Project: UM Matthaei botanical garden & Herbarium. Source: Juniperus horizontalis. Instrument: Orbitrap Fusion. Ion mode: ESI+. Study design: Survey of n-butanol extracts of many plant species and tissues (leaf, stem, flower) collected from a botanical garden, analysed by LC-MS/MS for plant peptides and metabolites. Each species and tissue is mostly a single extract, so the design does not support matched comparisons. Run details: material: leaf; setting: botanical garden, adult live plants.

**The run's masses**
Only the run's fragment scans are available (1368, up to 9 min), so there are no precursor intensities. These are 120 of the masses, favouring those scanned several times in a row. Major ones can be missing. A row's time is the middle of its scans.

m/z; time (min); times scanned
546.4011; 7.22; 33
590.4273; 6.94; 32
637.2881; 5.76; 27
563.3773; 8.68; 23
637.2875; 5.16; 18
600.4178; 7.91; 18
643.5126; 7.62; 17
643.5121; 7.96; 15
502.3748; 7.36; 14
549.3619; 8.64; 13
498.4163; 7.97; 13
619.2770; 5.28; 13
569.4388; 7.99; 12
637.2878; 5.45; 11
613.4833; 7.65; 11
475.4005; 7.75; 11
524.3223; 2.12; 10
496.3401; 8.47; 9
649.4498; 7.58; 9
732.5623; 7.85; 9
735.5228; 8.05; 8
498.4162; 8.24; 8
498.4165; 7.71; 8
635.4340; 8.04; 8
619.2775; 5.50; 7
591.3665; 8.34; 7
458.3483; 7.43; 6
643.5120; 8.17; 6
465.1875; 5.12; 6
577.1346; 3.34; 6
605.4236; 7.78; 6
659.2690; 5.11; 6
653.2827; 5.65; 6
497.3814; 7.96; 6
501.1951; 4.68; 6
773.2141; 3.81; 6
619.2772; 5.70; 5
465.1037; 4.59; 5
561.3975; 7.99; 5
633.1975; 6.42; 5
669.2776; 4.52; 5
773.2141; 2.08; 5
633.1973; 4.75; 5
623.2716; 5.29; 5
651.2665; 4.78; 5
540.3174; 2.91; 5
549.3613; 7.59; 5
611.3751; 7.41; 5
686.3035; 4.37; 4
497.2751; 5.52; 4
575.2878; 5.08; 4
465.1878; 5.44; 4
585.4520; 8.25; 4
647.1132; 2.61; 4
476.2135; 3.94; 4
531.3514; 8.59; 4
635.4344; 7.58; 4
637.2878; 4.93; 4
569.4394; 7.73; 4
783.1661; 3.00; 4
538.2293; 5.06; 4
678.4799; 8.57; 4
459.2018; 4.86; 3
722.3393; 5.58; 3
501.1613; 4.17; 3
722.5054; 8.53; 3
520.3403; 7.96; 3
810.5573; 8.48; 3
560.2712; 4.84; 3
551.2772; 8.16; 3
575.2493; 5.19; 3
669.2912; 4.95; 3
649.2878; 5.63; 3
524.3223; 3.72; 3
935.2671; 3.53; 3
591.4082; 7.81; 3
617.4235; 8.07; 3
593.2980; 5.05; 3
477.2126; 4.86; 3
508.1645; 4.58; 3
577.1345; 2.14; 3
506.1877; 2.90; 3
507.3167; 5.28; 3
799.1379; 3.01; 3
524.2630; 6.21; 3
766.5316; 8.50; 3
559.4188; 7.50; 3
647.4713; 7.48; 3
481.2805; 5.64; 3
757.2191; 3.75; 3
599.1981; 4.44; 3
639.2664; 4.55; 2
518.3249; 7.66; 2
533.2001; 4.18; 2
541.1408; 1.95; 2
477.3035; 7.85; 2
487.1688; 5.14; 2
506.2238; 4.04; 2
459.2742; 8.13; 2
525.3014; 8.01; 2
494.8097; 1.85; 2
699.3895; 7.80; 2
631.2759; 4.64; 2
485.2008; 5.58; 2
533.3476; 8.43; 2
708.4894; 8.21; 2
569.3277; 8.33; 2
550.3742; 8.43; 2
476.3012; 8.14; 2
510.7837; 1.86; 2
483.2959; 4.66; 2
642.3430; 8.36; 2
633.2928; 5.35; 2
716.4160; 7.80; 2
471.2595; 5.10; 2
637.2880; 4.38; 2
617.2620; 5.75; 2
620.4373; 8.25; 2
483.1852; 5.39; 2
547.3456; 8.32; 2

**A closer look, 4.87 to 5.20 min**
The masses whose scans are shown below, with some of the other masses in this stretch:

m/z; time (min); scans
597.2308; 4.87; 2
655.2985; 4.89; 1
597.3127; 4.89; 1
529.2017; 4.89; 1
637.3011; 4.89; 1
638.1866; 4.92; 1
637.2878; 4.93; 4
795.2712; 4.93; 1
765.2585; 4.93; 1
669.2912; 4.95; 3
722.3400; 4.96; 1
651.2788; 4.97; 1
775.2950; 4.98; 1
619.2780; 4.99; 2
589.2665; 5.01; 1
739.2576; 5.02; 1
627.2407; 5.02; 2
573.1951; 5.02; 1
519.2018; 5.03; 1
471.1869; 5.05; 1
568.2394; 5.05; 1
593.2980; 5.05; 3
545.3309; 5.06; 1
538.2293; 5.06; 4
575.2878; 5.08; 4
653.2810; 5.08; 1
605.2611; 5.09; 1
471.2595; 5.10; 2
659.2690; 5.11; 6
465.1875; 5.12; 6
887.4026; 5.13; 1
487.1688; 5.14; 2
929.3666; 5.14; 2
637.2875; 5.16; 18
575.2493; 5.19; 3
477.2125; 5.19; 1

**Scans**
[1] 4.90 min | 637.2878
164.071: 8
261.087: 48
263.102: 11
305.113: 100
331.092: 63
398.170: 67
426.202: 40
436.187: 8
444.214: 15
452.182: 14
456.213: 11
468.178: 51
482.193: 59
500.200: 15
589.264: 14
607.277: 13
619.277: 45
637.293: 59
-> Losses from the precursor: H2O to 619.277, CH2O to 607.277. Ranked ion formulas (unconfirmed): C33H41N4O9+ 0.13. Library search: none.

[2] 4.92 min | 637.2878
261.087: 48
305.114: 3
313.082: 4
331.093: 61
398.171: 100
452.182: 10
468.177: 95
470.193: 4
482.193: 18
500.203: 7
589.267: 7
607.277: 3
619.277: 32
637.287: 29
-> Losses from the precursor: H2O to 619.277. Ranked ion formulas (unconfirmed): C33H41N4O9+ 0.11. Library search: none.

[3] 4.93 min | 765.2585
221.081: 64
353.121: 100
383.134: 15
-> Best ion formula, uncertain: C34H46NaO18+. This scan alone may not settle the call. Confidence 0.61.
Assigned peaks:
  221.081 C12H13O4+
  353.121 C15H22NaO8+
  383.134 C18H23O9+

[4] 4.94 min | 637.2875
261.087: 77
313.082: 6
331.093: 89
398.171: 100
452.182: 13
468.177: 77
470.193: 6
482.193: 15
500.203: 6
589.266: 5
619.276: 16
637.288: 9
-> Losses from the precursor: H2O to 619.276. Ranked ion formulas (unconfirmed): C33H41N4O9+ 0.17. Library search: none.

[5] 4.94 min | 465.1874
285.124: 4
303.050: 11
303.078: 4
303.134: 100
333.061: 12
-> Ion C22H29N2O9+, likely [M+H]+ of C22H28N2O9; structure open. Confidence 0.76.
Assigned peaks:
  285.124 C16H17N2O3+
  303.050 C15H11O7+
  303.134 C16H19N2O4+
  333.061 C16H13O8+

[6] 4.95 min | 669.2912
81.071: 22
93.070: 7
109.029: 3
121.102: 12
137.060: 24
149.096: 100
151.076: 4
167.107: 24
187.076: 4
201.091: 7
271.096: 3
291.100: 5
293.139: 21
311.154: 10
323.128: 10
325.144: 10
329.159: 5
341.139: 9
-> Best ion formula, uncertain: C36H45O12+. Confidence 0.78.
Assigned peaks:
  81.071 C6H9+
  93.070 C7H9+
  121.102 C9H13+
  137.060 C8H9O2+
  149.096 C10H13O+
  151.076 C9H11O2+
  167.107 C10H15O2+
  201.091 C13H13O2+
  293.139 C16H21O5+
  323.128 C20H19O4+
  325.144 C20H21O4+
  329.159 C16H25O7+
  341.139 C20H21O5+

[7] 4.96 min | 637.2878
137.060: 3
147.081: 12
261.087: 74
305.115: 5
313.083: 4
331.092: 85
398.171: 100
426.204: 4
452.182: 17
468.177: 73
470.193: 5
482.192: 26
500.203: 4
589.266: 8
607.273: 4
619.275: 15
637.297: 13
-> Ranked ion formulas (unconfirmed): C33H41N4O9+ 0.11. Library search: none.

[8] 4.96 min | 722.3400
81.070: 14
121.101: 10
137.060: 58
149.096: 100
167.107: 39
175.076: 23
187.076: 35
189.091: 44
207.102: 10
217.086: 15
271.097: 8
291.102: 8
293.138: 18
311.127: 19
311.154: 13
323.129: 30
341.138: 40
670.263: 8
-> By mass alone: 149.096 C10H13O+, 121.101 C9H13+, 81.070 C6H9+. Ranked ion formulas (unconfirmed): C36H52NO14+ 0.30. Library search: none.

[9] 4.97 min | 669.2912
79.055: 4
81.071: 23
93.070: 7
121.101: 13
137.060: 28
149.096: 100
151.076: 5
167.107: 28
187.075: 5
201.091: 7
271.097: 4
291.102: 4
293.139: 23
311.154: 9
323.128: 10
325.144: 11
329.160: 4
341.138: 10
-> Best ion formula, uncertain: C36H45O12+. Confidence 0.78.
Assigned peaks:
  79.055 C6H7+
  81.071 C6H9+
  93.070 C7H9+
  121.101 C9H13+
  137.060 C8H9O2+
  149.096 C10H13O+
  151.076 C9H11O2+
  167.107 C10H15O2+
  187.075 C12H11O2+
  201.091 C13H13O2+
  293.139 C16H21O5+
  323.128 C20H19O4+
  325.144 C20H21O4+
  329.160 C16H25O7+
  341.138 C20H21O5+

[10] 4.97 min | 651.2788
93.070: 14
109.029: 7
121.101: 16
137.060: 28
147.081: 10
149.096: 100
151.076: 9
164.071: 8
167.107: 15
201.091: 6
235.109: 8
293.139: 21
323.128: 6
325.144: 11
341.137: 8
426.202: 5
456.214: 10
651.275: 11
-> Best ion formula, uncertain: C36H43O11+. Another ion of the same compound would help confirm this. Confidence 0.74.
Assigned peaks:
  93.070 C7H9+
  109.029 C6H5O2+
  121.101 C9H13+
  137.060 C8H9O2+
  147.081 C10H11O+
  149.096 C10H13O+
  151.076 C9H11O2+
  167.107 C10H15O2+
  201.091 C13H13O2+
  293.139 C16H21O5+
  323.128 C20H19O4+
  325.144 C20H21O4+
  341.137 C20H21O5+
  651.275 C36H43O11+ precursor

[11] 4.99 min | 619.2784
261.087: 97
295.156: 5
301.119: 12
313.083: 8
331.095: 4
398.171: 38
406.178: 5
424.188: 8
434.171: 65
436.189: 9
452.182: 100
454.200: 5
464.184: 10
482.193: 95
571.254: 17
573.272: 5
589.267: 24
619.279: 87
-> The ion is best explained as C31H36FN8O5+.
Assigned peaks:
  434.171 C24H24N3O5+
  452.182 C25H22N7O2+
  464.184 C23H23FN7O3+
  482.193 C26H24N7O3+
  571.254 C30H33N7O5+•
  573.272 C30H34FN8O3+ loss of CH2O2
  589.267 C30H34FN8O4+ loss of CH2O
  619.279 C31H36FN8O5+ precursor

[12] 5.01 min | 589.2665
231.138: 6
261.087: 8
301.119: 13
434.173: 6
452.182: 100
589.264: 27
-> Ion C32H37N4O7+, likely [M+H]+ of C32H36N4O7; structure open. Confidence 0.82.
Assigned peaks:
  231.138 C15H19O2+
  261.087 C13H13N2O4+
  301.119 C16H17N2O4+
  434.173 C24H24N3O5+
  452.182 C24H26N3O6+
  589.264 C32H37N4O7+ precursor

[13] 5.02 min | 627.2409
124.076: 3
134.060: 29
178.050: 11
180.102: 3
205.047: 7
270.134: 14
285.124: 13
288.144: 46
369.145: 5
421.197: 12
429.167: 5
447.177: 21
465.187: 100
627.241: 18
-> Ion C28H39N2O14+, likely [M+H]+ of C28H38N2O14; structure open. Confidence 0.74.
Assigned peaks:
  134.060 C8H8NO+
  178.050 C9H8NO3+
  270.134 C13H20NO5+
  285.124 C16H17N2O3+
  288.144 C13H22NO6+
  369.145 C20H21N2O5+
  421.197 C21H29N2O7+
  429.167 C22H25N2O7+
  447.177 C22H27N2O8+
  465.187 C22H29N2O9+
  627.241 C28H39N2O14+ precursor

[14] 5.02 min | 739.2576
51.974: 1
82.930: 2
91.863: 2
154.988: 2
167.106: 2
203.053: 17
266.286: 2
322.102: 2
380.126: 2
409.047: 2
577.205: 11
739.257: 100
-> Best ion formula, uncertain: C36H44NaO15+. Confidence 0.57.
Assigned peaks:
  167.106 C10H15O2+
  203.053 C6H12NaO6+
  322.102 C14H19NaO7+•
  380.126 C22H20O6+•
  577.205 C30H34NaO10+
  739.257 C36H44NaO15+ precursor

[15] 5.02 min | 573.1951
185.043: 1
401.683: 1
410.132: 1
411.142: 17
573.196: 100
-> Composition C27H34NaO12+; not identified further. Confidence 0.90.
Chance of each structure for C27H34O12 [M+Na]+:
  COc1cc(CC2CC(Cc3cc(O)c(OC)c(OC)c3)C(=O)O2)ccc1OC1OC(CO)C(O)C(O)C1O (in silico): 0.07
  weak Hepatoprotective agent-1, COc1ccc(CC2COC(=O)C2C(O)c2ccc(OC3OC(CO)C(O)C(O)C3O)c(OC)c2)cc1OC: 0.07
  other: 0.86
Assigned peaks:
  411.142 C21H24NaO7+
  573.196 C27H34NaO12+ precursor

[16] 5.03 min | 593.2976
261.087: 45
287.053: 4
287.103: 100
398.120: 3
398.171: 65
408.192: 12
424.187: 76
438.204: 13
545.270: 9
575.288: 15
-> Best ion formula, uncertain: C32H41N4O7+. Confidence 0.50.
Assigned peaks:
  261.087 C13H13N2O4+
  287.103 C15H15N2O4+
  398.171 C21H24N3O5+
  408.192 C23H26N3O4+
  424.187 C23H26N3O5+
  438.204 C24H28N3O5+
  575.288 C32H39N4O6+ loss of H2O

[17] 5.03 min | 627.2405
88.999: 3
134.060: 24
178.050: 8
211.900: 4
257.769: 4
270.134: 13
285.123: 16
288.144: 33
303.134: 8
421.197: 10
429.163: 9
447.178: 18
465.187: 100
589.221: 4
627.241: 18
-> Ion C28H39N2O14+, likely [M+H]+ of C28H38N2O14; structure open. Confidence 0.75.
Assigned peaks:
  134.060 C8H8NO+
  178.050 C9H8NO3+
  270.134 C13H20NO5+
  285.123 C16H17N2O3+
  288.144 C13H22NO6+
  303.134 C16H19N2O4+
  421.197 C21H29N2O7+
  447.178 C22H27N2O8+
  465.187 C22H29N2O9+
  627.241 C28H39N2O14+ precursor

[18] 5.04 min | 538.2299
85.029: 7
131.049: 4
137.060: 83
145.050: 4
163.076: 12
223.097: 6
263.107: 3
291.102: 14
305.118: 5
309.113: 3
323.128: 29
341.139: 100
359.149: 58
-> [M+NH4]+ of C26H32O11; a weak lead is Matairesinoside, COc1cc(CC2COC(=O)C2Cc2ccc(OC3OC(CO)C(O)C(O)C3O)c(OC)c2)ccc1O or something close to it. Confidence 0.53. Likely class: Lignan glycosides.
Assigned peaks:
  85.029 C4H5O2+
  137.060 C8H9O2+
  163.076 C10H11O2+
  223.097 C12H15O4+
  291.102 C19H15O3+
  341.139 C20H21O5+
  359.149 C20H23O6+

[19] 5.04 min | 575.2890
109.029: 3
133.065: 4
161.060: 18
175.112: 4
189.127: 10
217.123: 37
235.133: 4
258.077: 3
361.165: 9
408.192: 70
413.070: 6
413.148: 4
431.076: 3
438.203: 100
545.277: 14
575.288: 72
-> Best ion formula, uncertain: C32H39N4O6+. Confidence 0.63.
Assigned peaks:
  161.060 C10H9O2+
  189.127 C13H17O+
  217.123 C14H17O2+
  408.192 C23H26N3O4+
  438.203 C24H28N3O5+
  545.277 C31H37N4O5+ loss of CH2O
  575.288 C32H39N4O6+ precursor

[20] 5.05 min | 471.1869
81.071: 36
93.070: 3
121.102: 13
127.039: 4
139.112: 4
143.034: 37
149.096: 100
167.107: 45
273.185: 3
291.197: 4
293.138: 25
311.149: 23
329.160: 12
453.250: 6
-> Ion C22H31O11+, likely [M+H]+ of C22H30O11; structure open. Confidence 0.87. Likely class: Saccharolipids.
Chance of each structure for C22H30O11 [M+H]+:
  CC(C)(O)C1CC=C(C(=O)OCC2OC(Oc3c(CO)occc3=O)C(O)C(O)C2O)CC1 (in silico): 0.20
  other: 0.80
Assigned peaks:
  81.071 C6H9+
  121.102 C9H13+
  143.034 C6H7O4+
  149.096 C10H13O+
  167.107 C10H15O2+
  293.138 C16H21O5+
  311.149 C16H23O6+
  329.160 C16H25O7+

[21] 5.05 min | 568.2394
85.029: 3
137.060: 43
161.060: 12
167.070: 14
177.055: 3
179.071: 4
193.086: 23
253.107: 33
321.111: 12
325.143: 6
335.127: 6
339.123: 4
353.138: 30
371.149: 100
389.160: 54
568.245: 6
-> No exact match. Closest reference: Styraxlignolide f, COc1ccc(CC2C(=O)OCC2Cc2ccc(OC3OC(CO)C(O)C(O)C3O)c(OC)c2)cc1OC ([M+NH4]+ 552.2439), shifted by +15.9949 (+O). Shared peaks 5, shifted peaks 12. Ion C27H38NO12+, neutral C27H34O12. Reads as an extra oxygen (hydroxylated or oxidized form). Treat the relationship as a lead only.
Assigned peaks:
  85.029 C4H5O2+
  137.060 C8H9O2+
  161.060 C10H9O2+
  167.070 C9H11O3+
  177.055 C10H9O3+
  179.071 C10H11O3+
  193.086 C11H13O3+
  253.107 C13H17O5+
  371.149 C21H23O6+
  389.160 C21H25O7+
  568.245 C27H38NO12+ precursor

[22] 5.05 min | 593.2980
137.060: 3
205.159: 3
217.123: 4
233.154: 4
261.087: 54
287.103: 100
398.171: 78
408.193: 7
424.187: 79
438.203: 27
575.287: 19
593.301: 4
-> Best ion formula, uncertain: C32H41N4O7+. Confidence 0.50.
Assigned peaks:
  217.123 C14H17O2+
  261.087 C13H13N2O4+
  287.103 C15H15N2O4+
  398.171 C21H24N3O5+
  408.193 C23H26N3O4+
  424.187 C23H26N3O5+
  438.203 C24H28N3O5+
  575.287 C32H39N4O6+ loss of H2O
  593.301 C32H41N4O7+ precursor

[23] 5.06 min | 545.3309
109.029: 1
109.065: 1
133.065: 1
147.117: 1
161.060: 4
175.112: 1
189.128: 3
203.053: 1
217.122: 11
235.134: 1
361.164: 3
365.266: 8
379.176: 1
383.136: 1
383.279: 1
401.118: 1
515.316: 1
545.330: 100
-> Losses from the precursor: C6H12O6 to 365.266. By mass alone: 147.117 C11H15+, 109.065 C7H9O+, 109.029 C6H5O2+. Ranked ion formulas (unconfirmed): C27H46N4NaO6+ 0.09. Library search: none.

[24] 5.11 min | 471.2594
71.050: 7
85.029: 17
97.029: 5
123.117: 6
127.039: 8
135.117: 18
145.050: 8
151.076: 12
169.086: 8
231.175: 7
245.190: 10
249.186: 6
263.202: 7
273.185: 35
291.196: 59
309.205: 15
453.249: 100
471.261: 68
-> Best ion formula, uncertain: C24H39O9+. Confidence 0.78.
Assigned peaks:
  71.050 C4H7O+
  85.029 C4H5O2+
  97.029 C5H5O2+
  123.117 C9H15+
  127.039 C6H7O3+
  135.117 C10H15+
  145.050 C6H9O4+
  151.076 C9H11O2+
  169.086 C9H13O3+
  231.175 C16H23O+
  245.190 C17H25O+
  249.186 C16H25O2+
  263.202 C17H27O2+
  273.185 C18H25O2+
  291.196 C18H27O3+
  453.249 C24H37O8+ loss of H2O
  471.261 C24H39O9+ precursor

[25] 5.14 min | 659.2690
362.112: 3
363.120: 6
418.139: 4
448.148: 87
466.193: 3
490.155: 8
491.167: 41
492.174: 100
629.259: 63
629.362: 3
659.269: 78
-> Ion C35H39N4O9+, likely [M+H]+ of C35H38N4O9; structure open. Confidence 0.86. Likely class: Tetrapyrroles and derivatives. This scan alone may not settle the call.
Chance of each structure for C35H38N4O9 [M+H]+:
  COC(=O)C1C(=O)c2c([nH]c(Cc3[nH]c(C=O)c(C)c3CCO)c2C)C1c1[nH]c(C=C2NC(=O)C(C3CO3)=C2C)c(C)c1CCC(=O)O (in silico): 0.11
  other: 0.89
Assigned peaks:
  363.120 C17H19N2O7+
  491.167 C26H25N3O7+•
  629.259 C34H37N4O8+ loss of CH2O
  659.269 C35H39N4O9+ precursor

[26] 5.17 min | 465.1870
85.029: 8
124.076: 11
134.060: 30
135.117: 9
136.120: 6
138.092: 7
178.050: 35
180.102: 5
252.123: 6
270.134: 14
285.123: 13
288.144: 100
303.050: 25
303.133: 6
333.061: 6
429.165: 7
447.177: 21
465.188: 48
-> Ion C22H29N2O9+, likely [M+H]+ of C22H28N2O9; structure open. Another ion of the same compound would help confirm this. Confidence 0.82.
Assigned peaks:
  85.029 C4H5O2+
  124.076 C7H10NO+
  134.060 C8H8NO+
  135.117 C10H15+
  138.092 C8H12NO+
  178.050 C9H8NO3+
  180.102 C10H14NO2+
  252.123 C13H18NO4+
  270.134 C13H20NO5+
  285.123 C16H17N2O3+
  288.144 C13H22NO6+
  303.050 C15H11O7+
  303.133 C16H19N2O4+
  333.061 C16H13O8+
  429.165 C22H25N2O7+ loss of 2 H2O
  447.177 C22H27N2O8+ loss of H2O
  465.188 C22H29N2O9+ precursor

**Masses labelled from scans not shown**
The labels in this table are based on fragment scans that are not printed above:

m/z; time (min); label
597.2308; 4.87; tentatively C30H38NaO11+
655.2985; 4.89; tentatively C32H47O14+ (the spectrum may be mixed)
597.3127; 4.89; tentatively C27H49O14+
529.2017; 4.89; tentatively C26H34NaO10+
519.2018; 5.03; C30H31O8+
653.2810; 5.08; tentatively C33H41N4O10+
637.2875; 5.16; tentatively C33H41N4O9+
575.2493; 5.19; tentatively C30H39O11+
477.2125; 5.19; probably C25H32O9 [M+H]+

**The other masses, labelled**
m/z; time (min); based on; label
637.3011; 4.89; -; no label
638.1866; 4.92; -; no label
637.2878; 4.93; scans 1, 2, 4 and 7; no label
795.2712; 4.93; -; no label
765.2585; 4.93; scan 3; tentatively C34H46NaO18+
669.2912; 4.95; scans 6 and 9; tentatively C36H45O12+
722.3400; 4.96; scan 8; no label
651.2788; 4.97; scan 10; tentatively C36H43O11+
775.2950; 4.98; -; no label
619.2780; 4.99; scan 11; C31H36FN8O5+
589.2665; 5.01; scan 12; probably C32H36N4O7 [M+H]+
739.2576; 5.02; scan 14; tentatively C36H44NaO15+
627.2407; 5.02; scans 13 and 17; probably C28H38N2O14 [M+H]+
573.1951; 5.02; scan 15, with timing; probably [M+Na]+ of the molecule that gives 568.2394 (C27H34O12)
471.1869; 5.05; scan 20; probably C22H30O11 [M+H]+
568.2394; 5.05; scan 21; probably C27H34O12 [M+NH4]+
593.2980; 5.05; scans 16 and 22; tentatively C32H41N4O7+
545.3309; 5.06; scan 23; no label
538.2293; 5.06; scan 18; tentatively Matairesinoside or an isomer, C26H32O11 [M+NH4]+
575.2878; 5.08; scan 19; tentatively C32H39N4O6+
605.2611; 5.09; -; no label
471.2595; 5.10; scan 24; tentatively C24H39O9+
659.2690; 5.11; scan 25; probably C35H38N4O9 [M+H]+
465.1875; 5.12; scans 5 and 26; probably C22H28N2O9 [M+H]+
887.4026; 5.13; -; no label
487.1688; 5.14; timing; probably [M+Na]+ of the molecule that gives 465.1875 (C22H28N2O9)
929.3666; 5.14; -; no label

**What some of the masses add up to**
- At 5.05 min, 2 masses probably come from one molecule, C27H34O12: 568.2394 [M+NH4]+ and 573.1951 [M+Na]+.
- At 5.12 min, 2 masses probably come from one molecule, C22H28N2O9: 465.1875 [M+H]+ and 487.1688 [M+Na]+.